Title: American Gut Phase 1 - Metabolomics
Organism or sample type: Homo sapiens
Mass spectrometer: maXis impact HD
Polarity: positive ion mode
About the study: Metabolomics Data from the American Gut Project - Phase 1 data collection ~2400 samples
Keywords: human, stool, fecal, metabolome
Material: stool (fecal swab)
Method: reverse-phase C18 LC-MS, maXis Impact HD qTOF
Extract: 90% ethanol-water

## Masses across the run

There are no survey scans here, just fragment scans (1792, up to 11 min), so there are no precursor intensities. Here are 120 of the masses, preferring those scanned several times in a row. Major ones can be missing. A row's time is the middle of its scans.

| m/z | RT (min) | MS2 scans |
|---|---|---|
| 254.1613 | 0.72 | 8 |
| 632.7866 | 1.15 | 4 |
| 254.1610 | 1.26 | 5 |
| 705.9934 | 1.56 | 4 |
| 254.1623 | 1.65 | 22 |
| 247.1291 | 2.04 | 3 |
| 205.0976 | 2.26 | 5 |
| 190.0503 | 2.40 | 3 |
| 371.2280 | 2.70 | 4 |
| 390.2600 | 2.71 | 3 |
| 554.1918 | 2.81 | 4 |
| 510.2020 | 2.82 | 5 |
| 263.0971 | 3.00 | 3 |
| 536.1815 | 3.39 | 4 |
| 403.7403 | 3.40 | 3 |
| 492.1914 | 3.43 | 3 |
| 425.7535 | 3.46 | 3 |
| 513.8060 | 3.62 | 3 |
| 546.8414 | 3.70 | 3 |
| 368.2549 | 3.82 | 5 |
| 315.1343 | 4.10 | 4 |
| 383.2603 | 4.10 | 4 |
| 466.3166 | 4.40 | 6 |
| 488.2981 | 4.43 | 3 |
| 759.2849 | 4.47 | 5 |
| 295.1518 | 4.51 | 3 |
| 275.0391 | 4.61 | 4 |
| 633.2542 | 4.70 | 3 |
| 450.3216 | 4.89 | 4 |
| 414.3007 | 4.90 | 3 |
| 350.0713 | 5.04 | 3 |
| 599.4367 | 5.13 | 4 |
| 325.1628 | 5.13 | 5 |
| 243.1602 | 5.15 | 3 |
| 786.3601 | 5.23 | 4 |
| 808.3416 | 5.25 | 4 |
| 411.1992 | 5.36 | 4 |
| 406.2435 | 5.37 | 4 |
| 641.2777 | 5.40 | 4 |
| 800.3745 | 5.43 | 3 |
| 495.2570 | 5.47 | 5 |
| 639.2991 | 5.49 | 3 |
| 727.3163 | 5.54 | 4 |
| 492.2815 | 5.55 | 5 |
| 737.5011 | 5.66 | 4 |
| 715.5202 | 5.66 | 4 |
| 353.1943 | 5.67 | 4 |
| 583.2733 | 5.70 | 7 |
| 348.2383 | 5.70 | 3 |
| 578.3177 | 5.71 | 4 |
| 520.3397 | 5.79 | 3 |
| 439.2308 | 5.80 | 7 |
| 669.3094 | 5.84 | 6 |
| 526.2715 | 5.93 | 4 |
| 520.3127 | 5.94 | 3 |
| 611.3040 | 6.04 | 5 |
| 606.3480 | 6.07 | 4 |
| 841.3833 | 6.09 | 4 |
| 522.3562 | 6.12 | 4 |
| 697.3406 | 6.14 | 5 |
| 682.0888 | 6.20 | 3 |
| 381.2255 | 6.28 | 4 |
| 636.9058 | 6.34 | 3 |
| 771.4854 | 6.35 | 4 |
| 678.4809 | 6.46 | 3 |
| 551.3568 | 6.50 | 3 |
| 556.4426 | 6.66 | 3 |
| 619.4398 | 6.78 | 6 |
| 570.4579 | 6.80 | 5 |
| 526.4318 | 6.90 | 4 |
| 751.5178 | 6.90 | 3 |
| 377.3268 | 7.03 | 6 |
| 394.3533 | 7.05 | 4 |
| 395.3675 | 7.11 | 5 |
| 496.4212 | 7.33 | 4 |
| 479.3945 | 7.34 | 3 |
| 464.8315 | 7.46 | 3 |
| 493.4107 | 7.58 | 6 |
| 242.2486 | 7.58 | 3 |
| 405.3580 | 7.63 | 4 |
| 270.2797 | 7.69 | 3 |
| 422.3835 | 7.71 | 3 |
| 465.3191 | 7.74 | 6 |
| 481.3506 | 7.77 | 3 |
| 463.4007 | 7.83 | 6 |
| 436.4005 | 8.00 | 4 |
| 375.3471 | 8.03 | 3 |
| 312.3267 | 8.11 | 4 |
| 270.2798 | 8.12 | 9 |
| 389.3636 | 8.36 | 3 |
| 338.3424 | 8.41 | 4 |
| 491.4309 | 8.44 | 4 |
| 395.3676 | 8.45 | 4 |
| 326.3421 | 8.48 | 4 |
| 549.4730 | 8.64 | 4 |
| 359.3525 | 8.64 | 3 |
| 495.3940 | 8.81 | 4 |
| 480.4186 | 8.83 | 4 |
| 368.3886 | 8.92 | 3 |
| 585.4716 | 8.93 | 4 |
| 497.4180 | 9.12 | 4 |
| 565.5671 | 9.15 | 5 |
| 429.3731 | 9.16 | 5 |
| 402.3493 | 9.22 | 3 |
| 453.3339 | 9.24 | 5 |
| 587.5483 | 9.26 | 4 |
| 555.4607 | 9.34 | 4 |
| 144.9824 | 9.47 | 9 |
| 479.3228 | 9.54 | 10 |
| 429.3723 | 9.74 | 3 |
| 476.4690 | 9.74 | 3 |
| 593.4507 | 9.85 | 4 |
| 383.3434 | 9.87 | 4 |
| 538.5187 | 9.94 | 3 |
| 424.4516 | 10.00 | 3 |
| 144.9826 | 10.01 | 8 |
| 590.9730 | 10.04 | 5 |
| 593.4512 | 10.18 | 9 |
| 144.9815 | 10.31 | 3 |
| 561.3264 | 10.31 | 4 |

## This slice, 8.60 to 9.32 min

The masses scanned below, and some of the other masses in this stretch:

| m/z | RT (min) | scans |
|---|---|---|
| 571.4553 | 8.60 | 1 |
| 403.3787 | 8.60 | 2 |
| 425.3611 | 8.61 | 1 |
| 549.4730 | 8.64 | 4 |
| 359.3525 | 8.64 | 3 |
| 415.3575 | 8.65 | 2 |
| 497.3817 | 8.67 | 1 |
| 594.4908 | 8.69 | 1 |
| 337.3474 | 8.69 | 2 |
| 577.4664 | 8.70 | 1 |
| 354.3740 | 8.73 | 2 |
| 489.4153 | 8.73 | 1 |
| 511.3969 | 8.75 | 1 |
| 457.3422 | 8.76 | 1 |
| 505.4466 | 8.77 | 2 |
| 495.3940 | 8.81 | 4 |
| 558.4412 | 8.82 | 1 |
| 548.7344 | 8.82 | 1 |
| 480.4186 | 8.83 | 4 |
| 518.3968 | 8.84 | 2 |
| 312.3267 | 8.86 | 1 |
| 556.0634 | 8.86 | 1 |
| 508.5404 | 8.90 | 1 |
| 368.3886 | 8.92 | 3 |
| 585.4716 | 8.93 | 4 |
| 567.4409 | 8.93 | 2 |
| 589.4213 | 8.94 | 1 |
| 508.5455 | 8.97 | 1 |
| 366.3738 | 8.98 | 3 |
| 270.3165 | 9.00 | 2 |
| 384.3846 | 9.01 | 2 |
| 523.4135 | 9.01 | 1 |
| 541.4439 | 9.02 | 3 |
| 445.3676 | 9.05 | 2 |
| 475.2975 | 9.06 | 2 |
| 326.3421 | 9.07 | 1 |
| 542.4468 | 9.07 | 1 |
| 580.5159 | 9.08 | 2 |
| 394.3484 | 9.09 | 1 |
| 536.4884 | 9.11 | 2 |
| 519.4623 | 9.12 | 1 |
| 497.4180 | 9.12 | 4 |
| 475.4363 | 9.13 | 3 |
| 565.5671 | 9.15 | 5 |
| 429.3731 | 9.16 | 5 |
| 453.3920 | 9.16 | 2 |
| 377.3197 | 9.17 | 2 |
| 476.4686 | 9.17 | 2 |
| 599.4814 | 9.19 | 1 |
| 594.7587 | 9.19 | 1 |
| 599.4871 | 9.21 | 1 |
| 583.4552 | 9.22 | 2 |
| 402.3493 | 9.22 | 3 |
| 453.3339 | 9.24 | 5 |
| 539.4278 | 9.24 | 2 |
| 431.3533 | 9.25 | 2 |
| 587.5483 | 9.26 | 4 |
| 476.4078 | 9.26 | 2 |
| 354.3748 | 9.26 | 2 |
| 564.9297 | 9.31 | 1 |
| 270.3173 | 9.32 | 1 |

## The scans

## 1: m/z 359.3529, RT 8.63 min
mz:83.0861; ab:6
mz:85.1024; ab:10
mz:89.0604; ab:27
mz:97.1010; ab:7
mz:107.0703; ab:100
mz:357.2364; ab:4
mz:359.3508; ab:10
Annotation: C22H47O3+; most likely C22H46O3 as [M+H]+. No structure assigned. This scan alone may not settle the call. Confidence 0.88.
Chance of each structure for C22H46O3 [M+H]+: 2-(2-octadecoxyethoxy)ethanol, CCCCCCCCCCCCCCCCCCOCCOCCO 39%; 2-[2-(16-methylheptadecoxy)ethoxy]ethanol, CC(C)CCCCCCCCCCCCCCCOCCOCCO 4%; something else 57%
Peaks: 359.3508 C22H47O3+ (precursor); 107.0703 C4H11O3+; 97.1010 C7H13+; 83.0861 C6H11+

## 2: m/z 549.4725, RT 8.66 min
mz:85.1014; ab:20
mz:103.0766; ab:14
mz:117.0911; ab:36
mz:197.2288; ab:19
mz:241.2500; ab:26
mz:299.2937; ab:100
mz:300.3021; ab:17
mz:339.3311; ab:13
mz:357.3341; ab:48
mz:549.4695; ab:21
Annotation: Low-mass fragments fit 117.0911 C6H13O2+, 85.1014 C6H13+. Ranked ion formulas (unconfirmed): C31H65O7+, score 0.33.

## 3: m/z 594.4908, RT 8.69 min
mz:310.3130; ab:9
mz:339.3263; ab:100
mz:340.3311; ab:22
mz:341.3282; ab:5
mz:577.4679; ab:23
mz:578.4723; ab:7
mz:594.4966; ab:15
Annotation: C32H68NO8+; most likely C32H64O8 as [M+NH4]+. No structure assigned. Some main peaks are unassigned, so the spectrum may be mixed.

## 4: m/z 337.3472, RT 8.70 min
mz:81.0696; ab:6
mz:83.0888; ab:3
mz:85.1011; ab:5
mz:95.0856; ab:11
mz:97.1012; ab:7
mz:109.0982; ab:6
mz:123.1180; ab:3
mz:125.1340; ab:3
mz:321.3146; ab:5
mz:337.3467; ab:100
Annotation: Low-mass fragments fit 97.1012 C7H13+, 95.0856 C7H11+, 85.1011 C6H13+, 81.0696 C6H9+.

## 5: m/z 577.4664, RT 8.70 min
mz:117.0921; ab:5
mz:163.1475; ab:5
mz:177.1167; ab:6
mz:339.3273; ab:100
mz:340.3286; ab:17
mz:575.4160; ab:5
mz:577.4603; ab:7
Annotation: Elutes with scan 3, and together they fit one molecule, C32H64O8, as [M+NH4]+ there and [M+H]+ here. The ion is then C32H65O8+.

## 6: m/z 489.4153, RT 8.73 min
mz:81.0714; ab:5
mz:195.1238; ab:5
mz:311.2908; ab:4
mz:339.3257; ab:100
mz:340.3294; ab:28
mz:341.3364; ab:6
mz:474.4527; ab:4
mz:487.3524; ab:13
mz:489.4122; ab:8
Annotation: Tentative composition C28H57O6+. This scan alone may not settle the call. Confidence 0.79.
Peaks: 489.4122 C28H57O6+ (precursor); 339.3257 C22H43O2+

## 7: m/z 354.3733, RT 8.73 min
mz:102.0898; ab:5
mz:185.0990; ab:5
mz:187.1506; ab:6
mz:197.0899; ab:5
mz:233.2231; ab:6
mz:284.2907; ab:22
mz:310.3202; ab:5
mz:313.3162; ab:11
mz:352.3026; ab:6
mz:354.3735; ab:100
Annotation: Tentative composition C23H48NO+. This scan alone may not settle the call.

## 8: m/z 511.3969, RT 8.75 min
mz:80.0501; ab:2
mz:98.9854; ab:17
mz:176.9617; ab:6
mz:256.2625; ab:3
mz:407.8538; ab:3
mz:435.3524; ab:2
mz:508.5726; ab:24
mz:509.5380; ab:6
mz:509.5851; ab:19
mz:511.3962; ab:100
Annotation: Tentative composition C28H56NaO6+. This scan alone may not settle the call.

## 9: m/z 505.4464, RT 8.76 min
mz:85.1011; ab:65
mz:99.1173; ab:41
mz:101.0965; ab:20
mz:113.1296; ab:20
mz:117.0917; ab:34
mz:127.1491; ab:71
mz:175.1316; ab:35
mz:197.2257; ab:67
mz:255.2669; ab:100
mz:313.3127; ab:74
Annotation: Low-mass fragments fit 117.0917 C6H13O2+, 101.0965 C6H13O+, 99.1173 C7H15+, 85.1011 C6H13+.

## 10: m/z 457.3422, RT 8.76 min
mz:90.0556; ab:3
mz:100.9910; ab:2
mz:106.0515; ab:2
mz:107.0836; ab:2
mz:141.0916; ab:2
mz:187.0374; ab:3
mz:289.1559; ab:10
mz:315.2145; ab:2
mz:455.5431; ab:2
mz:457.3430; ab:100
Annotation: Tentative composition C28H45N2O3+. This scan alone may not settle the call.

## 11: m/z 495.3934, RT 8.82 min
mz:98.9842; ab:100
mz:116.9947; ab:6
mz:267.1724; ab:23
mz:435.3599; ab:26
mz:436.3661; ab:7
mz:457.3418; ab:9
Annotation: Ranked ion formulas (unconfirmed): C28H57NaO3P+, score 0.08.

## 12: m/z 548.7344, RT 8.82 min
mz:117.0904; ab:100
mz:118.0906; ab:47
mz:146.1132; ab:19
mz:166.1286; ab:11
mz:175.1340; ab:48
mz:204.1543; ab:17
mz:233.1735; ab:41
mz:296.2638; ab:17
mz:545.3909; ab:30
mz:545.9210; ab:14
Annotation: No confident match or formula.

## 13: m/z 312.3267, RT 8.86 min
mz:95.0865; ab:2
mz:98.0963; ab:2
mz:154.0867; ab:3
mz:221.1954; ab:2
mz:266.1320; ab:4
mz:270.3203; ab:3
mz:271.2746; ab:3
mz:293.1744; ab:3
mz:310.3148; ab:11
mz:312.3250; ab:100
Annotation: Tentative composition C20H42NO+. This scan alone may not settle the call.

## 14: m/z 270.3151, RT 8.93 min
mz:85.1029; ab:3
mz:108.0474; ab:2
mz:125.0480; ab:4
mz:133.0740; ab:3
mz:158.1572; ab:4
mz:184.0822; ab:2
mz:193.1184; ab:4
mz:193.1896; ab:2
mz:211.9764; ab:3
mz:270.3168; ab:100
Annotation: Tentative composition C18H40N+.

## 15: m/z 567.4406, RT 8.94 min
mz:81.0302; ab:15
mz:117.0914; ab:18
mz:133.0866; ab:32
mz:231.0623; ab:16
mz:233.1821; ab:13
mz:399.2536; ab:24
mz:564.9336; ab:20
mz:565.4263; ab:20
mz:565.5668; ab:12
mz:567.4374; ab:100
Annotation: Low-mass fragments fit 117.0914 C6H13O2+.

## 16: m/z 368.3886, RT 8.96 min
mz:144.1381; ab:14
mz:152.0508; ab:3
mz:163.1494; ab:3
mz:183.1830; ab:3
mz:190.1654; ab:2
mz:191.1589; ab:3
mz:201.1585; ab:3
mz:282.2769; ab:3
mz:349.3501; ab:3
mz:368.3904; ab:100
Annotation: Ion formula C24H50NO+; adduct and structure open.

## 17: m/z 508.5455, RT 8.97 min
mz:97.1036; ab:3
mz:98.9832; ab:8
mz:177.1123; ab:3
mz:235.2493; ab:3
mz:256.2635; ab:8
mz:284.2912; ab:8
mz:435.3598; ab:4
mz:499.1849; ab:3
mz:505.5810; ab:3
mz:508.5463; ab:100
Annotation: Tentative composition C34H70NO+. This scan alone may not settle the call.

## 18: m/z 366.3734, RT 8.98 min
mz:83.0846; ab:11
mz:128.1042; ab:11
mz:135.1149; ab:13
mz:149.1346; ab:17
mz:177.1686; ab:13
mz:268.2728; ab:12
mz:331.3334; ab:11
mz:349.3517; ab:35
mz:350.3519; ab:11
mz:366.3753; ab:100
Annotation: Low-mass fragments fit 83.0846 C6H11+.

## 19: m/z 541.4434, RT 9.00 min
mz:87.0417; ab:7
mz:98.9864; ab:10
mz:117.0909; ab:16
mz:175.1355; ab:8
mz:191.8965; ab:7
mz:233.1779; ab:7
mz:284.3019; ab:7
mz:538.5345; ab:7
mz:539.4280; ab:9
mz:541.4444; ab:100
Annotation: Tentative composition C30H62NaO6+. Another ion of the same compound would help confirm this.

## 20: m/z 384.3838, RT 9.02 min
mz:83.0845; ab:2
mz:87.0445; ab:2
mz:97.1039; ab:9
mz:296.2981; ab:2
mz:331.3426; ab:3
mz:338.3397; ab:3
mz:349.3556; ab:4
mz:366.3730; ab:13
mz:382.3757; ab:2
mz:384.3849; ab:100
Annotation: Ion formula C24H50NO2+; adduct and structure open.

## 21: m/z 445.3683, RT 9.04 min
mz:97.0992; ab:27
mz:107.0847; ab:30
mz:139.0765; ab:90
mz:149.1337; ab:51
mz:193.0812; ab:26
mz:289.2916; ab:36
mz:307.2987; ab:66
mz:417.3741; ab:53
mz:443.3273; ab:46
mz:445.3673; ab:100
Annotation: Tentative composition C29H49O3+.

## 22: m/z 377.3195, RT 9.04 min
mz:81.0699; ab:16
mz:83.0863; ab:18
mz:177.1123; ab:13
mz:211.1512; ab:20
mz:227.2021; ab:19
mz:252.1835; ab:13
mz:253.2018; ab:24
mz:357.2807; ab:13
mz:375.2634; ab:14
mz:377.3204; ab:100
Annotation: C28H41+; most likely C28H44O2 as [M+H-2H2O]+. No structure assigned.

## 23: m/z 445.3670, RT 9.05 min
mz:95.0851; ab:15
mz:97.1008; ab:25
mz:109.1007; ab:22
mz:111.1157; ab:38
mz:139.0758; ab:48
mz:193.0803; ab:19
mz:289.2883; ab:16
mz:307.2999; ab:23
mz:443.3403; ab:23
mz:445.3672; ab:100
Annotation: Tentative composition C29H49O3+. Confidence 0.61.
Chance of each structure for C29H48O3 [M+H]+: 23-methylergosta-7, 22-diene-3beta, 5alpha, 6beta-triol, CC(=CC(C)C1CCC2C3=CC(O)C4(O)CC(O)CCC4(C)C3CCC21C)C(C)C(C)C 7%; CC(C)CCCC(C)C1CCC2C3CC4OC45CC4(CCC5(C)C3CCC12C)OCCO4 4%; something else 89%
Peaks: 445.3672 C29H49O3+ (precursor); 307.2999 C21H39O+; 289.2883 C21H37+; 139.0758 C8H11O2+; 111.1157 C8H15+; 109.1007 C8H13+; 97.1008 C7H13+; 95.0851 C7H11+

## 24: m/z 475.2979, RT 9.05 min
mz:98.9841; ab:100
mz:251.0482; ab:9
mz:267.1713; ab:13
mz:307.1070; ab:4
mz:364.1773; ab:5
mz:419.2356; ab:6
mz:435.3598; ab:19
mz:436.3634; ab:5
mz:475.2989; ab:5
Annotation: Tentative composition C28H44O4P+. Confidence 0.58.
Chance of each structure for C28H43O4P [M+H]+: bis(2,4-ditert-butylphenyl) hydrogen phosphate, CC(C)(C)c1ccc(OP(=O)(O)Oc2ccc(C(C)(C)C)cc2C(C)(C)C)c(C(C)(C)C)c1 12%; something else 88%
Peaks: 475.2989 C28H44O4P+ (precursor); 419.2356 C24H36O4P+ (loss of C4H8); 307.1070 C16H20O4P+; 267.1713 C12H28O4P+; 98.9841 H4O4P+

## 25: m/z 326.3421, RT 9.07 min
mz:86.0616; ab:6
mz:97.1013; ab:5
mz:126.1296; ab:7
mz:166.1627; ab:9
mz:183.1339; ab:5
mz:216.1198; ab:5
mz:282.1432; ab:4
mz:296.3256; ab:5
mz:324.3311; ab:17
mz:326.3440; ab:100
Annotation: Low-mass fragments fit 97.1013 C7H13+.

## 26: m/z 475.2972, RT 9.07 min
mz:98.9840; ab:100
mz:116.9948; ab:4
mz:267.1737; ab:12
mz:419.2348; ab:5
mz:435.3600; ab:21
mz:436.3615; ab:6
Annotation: Tentative composition C28H44O4P+. This scan alone may not settle the call. Confidence 0.76.
Peaks: 419.2348 C24H36O4P+ (loss of C4H8); 267.1737 C19H23O+; 98.9840 H4O4P+

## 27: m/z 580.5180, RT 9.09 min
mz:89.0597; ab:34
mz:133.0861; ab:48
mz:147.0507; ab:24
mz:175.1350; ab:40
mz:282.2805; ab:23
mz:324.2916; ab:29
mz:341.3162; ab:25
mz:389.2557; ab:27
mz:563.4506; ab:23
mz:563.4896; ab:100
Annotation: Mass differences fit NH3 to 563.4896. Low-mass fragments fit 89.0597 C4H9O2+. Commonly read as 89.0597 (polyethylene glycol unit), though other structures fit.

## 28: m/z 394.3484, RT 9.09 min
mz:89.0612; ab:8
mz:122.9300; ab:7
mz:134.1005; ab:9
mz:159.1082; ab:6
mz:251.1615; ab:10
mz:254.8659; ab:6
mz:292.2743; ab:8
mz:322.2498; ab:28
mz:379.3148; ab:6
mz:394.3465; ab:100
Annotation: Tentative composition C28H44N+. This scan alone may not settle the call.

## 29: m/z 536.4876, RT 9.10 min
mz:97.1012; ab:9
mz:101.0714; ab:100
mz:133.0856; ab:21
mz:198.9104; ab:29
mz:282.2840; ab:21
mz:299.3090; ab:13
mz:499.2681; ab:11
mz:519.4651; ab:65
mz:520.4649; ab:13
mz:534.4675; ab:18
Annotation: Low-mass fragments fit 101.0714 C4H9N2O+, 97.1012 C7H13+.

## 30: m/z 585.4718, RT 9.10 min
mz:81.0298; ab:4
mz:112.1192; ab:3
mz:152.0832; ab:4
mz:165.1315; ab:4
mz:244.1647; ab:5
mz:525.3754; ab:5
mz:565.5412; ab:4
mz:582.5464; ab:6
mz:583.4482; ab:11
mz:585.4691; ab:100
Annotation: No annotation.

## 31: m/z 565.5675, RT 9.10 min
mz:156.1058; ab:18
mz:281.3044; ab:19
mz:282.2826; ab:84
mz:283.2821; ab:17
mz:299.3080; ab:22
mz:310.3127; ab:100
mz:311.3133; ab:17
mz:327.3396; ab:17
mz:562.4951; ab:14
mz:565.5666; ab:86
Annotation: Tentative composition C36H73N2O2+.

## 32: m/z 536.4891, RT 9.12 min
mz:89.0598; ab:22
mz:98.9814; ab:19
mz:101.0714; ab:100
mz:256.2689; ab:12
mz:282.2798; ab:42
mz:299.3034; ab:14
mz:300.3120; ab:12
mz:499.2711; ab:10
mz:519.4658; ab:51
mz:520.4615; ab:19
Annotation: Low-mass fragments fit 101.0714 C4H9N2O+, 89.0598 C4H9O2+. Commonly read as 89.0598 (polyethylene glycol unit), though other structures fit.

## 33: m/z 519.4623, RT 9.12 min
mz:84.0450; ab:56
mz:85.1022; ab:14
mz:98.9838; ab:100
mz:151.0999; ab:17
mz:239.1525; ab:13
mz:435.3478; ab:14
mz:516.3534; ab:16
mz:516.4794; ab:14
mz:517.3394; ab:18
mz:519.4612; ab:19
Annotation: Tentative composition C30H63O6+. This scan alone may not settle the call. Some main peaks are unassigned, so the spectrum may be mixed.

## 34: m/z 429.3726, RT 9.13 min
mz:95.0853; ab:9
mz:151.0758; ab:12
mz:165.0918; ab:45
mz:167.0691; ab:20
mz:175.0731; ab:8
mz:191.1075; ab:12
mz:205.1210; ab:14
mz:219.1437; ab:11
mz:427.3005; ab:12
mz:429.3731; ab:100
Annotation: Ion formula C29H49O2+; adduct and structure open.

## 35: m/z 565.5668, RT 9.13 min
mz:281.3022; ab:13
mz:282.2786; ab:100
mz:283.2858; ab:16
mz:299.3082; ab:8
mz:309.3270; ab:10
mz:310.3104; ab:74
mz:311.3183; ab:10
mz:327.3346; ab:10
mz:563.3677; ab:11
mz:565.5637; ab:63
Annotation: Tentative composition C36H73N2O2+. Confidence 0.81.
Chance of each structure for C36H72N2O2 [M+H]+: N-[2-(hexadecanoylamino)ethyl]octadecanamide, CCCCCCCCCCCCCCCCCC(=O)NCCNC(=O)CCCCCCCCCCCCCCC 19%; N-[4-(hexadecanoylamino)butyl]hexadecanamide, CCCCCCCCCCCCCCCC(=O)NCCCCNC(=O)CCCCCCCCCCCCCCC 11%; something else 70%
Peaks: 565.5637 C36H73N2O2+ (precursor); 327.3346 C20H43N2O+; 310.3104 C20H40NO+; 309.3270 C20H41N2+; 282.2786 C18H36NO+

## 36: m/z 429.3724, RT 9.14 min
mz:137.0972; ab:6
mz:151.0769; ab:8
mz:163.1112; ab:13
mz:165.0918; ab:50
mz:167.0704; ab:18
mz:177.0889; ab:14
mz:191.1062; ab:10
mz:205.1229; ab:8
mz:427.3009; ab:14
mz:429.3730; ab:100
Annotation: Ion formula C29H49O2+; adduct and structure open.

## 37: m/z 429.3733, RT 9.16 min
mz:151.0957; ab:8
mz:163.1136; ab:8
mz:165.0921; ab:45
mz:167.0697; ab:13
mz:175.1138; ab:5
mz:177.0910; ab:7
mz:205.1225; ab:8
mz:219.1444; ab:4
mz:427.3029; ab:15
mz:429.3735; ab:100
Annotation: Ion formula C29H49O2+; adduct and structure open.

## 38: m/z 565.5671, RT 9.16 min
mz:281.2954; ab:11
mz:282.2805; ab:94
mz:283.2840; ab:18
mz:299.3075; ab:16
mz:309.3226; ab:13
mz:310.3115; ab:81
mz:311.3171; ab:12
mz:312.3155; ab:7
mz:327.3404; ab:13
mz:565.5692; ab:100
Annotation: Ion formula C36H73N2O2+; adduct and structure open. This scan alone may not settle the call.

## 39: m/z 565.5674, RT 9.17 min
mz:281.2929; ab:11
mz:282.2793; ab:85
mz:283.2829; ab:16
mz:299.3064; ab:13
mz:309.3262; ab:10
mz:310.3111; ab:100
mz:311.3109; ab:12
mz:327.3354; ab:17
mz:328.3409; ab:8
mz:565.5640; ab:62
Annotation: Likely N-[2-(hexadecanoylamino)ethyl]octadecanamide, CCCCCCCCCCCCCCCCCC(=O)NCCNC(=O)CCCCCCCCCCCCCCC or a close isomer (C36H72N2O2, [M+H]+). Confidence 0.72.
Peaks: 565.5640 C36H73N2O2+ (precursor); 327.3354 C20H43N2O+; 310.3111 C20H40NO+; 309.3262 C20H41N2+; 299.3064 C18H39N2O+; 282.2793 C18H36NO+; 281.2929 C18H37N2+

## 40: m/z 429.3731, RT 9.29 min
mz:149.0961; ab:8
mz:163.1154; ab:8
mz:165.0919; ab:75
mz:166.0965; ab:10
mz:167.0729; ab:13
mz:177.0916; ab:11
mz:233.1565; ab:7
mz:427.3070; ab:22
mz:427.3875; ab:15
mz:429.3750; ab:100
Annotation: Tentative composition C29H49O2+.

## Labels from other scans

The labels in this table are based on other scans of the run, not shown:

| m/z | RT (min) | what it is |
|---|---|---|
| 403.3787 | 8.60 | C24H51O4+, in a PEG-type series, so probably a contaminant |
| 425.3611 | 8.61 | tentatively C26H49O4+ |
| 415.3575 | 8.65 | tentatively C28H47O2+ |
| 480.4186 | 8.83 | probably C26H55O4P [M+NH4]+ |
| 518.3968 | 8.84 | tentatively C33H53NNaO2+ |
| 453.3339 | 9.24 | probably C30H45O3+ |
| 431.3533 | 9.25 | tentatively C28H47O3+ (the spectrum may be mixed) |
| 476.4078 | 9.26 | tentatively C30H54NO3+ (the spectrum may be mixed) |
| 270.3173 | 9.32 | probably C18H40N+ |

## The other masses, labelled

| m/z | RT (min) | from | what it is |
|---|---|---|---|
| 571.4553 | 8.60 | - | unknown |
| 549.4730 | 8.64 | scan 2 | unknown |
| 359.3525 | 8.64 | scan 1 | probably C22H46O3 [M+H]+, in a PEG-type series, so probably a contaminant |
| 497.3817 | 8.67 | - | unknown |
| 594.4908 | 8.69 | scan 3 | probably C32H64O8 [M+NH4]+ (the spectrum may be mixed) |
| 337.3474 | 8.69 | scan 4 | unknown |
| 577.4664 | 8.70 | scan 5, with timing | probably [M+H]+ of the molecule that gives 594.4908 (C32H64O8) |
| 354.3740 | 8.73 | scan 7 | tentatively C23H48NO+ |
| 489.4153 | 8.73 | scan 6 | tentatively C28H57O6+ |
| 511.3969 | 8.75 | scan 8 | tentatively C28H56NaO6+ |
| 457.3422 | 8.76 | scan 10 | tentatively C28H45N2O3+ |
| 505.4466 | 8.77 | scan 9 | unknown |
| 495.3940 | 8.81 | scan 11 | unknown |
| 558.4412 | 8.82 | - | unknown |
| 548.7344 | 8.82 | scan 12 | unknown |
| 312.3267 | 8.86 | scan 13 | tentatively C20H42NO+ |
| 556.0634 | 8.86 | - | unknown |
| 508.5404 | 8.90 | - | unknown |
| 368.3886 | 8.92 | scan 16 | probably C24H50NO+ |
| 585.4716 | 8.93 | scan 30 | unknown |
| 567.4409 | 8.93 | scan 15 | unknown |
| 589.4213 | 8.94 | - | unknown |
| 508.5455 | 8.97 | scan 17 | tentatively C34H70NO+ |
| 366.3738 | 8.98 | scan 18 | unknown |
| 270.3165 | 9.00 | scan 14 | tentatively C18H40N+ |
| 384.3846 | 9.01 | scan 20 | probably C24H50NO2+ |
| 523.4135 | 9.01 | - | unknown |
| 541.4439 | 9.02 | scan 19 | tentatively C30H62NaO6+ |
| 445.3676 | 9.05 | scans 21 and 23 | tentatively C29H49O3+ |
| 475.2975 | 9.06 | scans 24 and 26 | tentatively C28H44O4P+ |
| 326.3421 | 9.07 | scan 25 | unknown |
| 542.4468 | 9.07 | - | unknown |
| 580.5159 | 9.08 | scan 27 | unknown |
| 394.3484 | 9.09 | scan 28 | tentatively C28H44N+ |
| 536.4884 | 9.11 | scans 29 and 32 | unknown |
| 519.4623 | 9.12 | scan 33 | tentatively C30H63O6+ (the spectrum may be mixed) |
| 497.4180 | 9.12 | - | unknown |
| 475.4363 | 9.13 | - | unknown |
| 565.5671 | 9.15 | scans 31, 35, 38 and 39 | likely N-[2-(hexadecanoylamino)ethyl]octadecanamide or an isomer, C36H72N2O2 [M+H]+, usually a lab contaminant |
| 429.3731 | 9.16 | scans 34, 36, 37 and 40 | probably C29H49O2+ |
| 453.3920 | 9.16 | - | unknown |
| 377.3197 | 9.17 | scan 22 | probably C28H44O2 [M+H-2H2O]+ |
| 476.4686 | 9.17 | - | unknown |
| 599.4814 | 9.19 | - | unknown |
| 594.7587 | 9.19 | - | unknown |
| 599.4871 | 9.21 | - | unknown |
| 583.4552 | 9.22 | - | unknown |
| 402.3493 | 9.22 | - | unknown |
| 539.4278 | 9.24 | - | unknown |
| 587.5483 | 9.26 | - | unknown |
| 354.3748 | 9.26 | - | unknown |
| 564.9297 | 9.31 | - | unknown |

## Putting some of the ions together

- At 8.69 min, 2 masses probably come from one molecule, C32H64O8: 594.4908 [M+NH4]+ and 577.4664 [M+H]+.